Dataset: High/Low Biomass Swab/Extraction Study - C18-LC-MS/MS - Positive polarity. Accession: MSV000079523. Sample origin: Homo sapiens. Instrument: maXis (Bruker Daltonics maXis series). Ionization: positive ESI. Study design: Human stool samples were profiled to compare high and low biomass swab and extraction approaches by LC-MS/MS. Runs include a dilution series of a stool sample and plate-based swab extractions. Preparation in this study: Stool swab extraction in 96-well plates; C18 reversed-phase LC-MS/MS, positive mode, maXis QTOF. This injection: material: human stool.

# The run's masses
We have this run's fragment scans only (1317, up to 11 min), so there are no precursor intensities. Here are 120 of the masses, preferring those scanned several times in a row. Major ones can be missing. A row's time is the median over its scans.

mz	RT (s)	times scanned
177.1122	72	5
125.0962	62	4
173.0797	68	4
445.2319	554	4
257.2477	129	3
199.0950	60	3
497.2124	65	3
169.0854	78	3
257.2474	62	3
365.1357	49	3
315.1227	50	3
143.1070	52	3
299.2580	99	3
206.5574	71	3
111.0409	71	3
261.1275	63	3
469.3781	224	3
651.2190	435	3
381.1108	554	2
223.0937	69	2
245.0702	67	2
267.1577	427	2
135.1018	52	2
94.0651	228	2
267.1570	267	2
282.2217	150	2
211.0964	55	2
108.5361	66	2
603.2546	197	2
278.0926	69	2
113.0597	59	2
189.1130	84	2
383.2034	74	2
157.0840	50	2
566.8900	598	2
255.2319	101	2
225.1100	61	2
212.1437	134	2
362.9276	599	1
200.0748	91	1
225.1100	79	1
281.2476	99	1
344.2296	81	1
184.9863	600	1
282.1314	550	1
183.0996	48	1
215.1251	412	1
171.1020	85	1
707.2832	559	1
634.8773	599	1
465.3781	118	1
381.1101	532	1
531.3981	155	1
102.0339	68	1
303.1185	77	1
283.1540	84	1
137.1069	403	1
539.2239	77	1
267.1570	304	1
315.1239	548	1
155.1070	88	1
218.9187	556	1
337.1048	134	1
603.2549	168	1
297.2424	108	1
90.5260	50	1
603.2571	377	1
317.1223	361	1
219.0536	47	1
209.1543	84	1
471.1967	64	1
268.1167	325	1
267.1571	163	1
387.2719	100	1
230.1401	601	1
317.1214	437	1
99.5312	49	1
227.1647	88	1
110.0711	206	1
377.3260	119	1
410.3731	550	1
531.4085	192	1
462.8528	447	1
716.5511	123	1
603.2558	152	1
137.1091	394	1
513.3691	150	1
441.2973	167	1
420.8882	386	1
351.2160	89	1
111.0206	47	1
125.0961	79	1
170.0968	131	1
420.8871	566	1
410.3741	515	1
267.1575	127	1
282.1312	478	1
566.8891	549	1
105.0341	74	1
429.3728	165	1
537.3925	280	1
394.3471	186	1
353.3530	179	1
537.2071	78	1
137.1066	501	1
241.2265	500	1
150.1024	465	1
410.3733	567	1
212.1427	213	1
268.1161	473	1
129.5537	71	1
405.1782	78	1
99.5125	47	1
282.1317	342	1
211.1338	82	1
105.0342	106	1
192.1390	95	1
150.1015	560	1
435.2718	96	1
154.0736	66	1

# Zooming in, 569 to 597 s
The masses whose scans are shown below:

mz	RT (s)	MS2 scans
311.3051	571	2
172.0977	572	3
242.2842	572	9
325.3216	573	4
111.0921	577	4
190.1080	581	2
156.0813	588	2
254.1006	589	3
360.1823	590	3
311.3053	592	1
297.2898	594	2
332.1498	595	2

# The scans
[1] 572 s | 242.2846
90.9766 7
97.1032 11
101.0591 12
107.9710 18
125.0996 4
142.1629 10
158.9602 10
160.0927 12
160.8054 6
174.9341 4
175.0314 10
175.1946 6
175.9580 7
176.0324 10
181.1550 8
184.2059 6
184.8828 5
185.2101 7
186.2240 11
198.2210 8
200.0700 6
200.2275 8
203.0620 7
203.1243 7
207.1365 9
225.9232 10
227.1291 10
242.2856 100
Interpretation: Tentative composition C16H36N+.

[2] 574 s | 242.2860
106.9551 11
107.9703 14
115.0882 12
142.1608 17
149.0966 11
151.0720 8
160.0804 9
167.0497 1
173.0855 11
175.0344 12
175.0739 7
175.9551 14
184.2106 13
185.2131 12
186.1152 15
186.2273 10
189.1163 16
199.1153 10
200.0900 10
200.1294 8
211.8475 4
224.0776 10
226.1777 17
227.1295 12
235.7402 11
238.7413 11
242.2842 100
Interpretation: Tentative composition C16H36N+. This scan alone may not settle the call.

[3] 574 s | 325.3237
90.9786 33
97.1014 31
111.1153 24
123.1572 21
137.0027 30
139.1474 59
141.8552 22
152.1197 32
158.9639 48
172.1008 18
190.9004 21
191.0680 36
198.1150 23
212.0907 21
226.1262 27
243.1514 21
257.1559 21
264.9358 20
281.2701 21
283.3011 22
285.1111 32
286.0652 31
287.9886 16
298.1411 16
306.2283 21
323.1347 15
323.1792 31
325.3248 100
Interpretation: Small ions: 139.1474 C10H19+, 97.1014 C7H13+.

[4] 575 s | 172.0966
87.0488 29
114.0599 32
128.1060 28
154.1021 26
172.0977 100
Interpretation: Tentative composition C8H14NO3+. This scan alone may not settle the call.

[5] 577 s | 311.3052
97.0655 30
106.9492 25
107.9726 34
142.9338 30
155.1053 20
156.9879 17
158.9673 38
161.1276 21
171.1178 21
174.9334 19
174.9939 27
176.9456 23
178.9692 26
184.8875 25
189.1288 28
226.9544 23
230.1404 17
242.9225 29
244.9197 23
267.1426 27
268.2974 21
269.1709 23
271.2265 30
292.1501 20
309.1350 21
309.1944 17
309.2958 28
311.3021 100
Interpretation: Neutral losses: HNCO to 268.2974.

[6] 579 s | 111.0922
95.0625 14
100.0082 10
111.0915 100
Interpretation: Tentative composition C6H11N2+. This scan alone may not settle the call.

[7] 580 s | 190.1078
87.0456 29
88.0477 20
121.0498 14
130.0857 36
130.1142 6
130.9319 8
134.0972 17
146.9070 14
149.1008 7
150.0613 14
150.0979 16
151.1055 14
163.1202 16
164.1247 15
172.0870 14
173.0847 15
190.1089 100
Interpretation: Tentative composition C8H16NO4+.

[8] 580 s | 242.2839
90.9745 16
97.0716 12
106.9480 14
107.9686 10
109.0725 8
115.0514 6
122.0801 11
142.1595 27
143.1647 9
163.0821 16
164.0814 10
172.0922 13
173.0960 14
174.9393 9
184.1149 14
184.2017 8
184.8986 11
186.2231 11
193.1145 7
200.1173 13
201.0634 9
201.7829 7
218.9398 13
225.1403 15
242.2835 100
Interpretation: Tentative composition C16H36N+.

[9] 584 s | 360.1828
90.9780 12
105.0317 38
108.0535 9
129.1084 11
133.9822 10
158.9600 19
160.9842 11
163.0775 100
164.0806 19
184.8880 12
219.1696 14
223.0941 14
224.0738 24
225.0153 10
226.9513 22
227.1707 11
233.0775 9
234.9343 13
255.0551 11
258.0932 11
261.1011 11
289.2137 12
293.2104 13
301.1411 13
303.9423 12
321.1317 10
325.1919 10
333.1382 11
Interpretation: Composition C20H26NO5+; not identified further. This scan alone may not settle the call. Much of the strong signal is not assigned to this ion.

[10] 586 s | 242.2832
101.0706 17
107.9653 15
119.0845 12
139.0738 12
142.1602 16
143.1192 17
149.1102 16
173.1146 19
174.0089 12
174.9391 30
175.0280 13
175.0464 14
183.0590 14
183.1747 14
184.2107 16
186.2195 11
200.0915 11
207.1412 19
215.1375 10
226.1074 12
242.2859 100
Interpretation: Tentative composition C16H36N+. This scan alone may not settle the call. Much of the strong signal is not assigned to this ion.

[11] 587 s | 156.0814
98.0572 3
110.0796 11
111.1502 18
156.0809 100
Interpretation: Tentative composition C11H10N+. This scan alone may not settle the call.

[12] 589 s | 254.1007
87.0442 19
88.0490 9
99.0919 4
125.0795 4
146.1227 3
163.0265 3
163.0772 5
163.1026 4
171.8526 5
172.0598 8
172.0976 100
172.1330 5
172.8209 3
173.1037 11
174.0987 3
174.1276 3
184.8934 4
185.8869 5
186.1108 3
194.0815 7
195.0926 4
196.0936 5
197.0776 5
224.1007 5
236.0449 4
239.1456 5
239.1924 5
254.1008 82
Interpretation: Tentative composition C10H17NNaO5+.
Chance of each structure for C10H17NO5 [M+Na]+:
- 2-[acetyl(2-acetyloxyethyl)amino]ethyl acetate, CC(=O)OCCN(CCOC(C)=O)C(C)=O 0.38
- something else 0.62
Assigned peaks:
- 87.0442 C4H7O2+
- 172.0976 C8H14NO3+
- 194.0815 C10H12NO3+
- 196.0936 C8H15NNaO3+
- 197.0776 C8H14NaO4+
- 254.1008 precursor

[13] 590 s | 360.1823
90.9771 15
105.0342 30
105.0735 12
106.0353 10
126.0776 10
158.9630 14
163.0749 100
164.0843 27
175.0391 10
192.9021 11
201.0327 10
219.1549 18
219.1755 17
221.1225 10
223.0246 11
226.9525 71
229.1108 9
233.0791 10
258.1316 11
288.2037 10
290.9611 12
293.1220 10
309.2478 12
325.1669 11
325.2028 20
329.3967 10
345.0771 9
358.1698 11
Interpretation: Tentative composition C20H26NO5+. This scan alone may not settle the call.

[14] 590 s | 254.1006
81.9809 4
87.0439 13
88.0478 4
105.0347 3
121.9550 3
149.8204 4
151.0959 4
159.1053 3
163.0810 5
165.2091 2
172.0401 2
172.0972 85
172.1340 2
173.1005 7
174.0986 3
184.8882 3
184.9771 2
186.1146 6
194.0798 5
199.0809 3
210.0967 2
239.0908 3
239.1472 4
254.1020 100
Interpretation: Likely formula C10H17NO5 ([M+Na]+, ion C10H17NNaO5+). This scan alone may not settle the call.
Chance of each structure for C10H17NO5 [M+Na]+:
- 2-[acetyl(2-acetyloxyethyl)amino]ethyl acetate, CC(=O)OCCN(CCOC(C)=O)C(C)=O 0.34
- (2-acetamido-3-acetyloxybutyl) acetate, CC(=O)NC(COC(C)=O)C(C)OC(C)=O 0.03
- something else 0.63
Assigned peaks:
- 87.0439 C4H7O2+
- 151.0959 C6H15O4+
- 172.0972 C8H14NO3+
- 194.0798 C8H13NNaO3+
- 254.1020 precursor

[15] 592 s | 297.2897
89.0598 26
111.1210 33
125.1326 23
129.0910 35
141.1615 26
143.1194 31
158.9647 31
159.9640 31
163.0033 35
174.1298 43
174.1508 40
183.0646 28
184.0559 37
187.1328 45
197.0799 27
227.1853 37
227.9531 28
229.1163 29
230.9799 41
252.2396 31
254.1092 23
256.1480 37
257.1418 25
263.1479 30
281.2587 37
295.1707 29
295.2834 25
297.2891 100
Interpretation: Small ions: 143.1194 C7H15N2O+, 125.1326 C9H17+, 89.0598 C4H9O2+. Often a marker: 89.0598 (polyethylene glycol unit); isomers are possible.

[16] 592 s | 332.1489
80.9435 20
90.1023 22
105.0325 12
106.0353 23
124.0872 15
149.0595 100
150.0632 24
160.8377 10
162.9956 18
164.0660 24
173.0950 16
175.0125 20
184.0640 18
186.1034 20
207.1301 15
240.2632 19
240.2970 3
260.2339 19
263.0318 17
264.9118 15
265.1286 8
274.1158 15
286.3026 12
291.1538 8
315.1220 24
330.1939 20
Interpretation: Tentative composition C18H22NO5+.

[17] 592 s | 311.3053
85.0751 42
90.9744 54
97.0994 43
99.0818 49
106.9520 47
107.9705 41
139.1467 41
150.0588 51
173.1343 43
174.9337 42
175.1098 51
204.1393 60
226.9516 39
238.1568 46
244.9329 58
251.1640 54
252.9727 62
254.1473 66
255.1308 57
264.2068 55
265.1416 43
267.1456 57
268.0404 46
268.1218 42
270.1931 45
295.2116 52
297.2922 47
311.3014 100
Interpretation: Small ions: 99.0818 C6H11O+, 85.0751 C4H9N2+.

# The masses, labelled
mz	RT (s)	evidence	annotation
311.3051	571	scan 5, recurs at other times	unknown (perhaps background, or a peak's tail)
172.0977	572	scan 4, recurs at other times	tentatively C8H14NO3+ (perhaps background, or a peak's tail)
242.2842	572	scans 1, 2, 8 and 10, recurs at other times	tentatively C16H36N+ (perhaps background, or a peak's tail)
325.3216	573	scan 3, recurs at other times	unknown (perhaps background, or a peak's tail)
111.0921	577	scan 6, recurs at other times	tentatively C6H11N2+ (perhaps background, or a peak's tail)
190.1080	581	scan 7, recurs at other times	tentatively C8H16NO4+ (perhaps background, or a peak's tail)
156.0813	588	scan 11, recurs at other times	tentatively C11H10N+ (perhaps background, or a peak's tail)
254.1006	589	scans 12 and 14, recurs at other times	probably C10H17NO5 [M+Na]+ (perhaps background, or a peak's tail)
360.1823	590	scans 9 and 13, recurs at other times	probably C20H26NO5+ (the spectrum may be mixed) (perhaps background, or a peak's tail)
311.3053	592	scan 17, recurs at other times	unknown (perhaps background, or a peak's tail)
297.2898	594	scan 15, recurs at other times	unknown (perhaps background, or a peak's tail)
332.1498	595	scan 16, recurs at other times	tentatively C18H22NO5+ (perhaps background, or a peak's tail)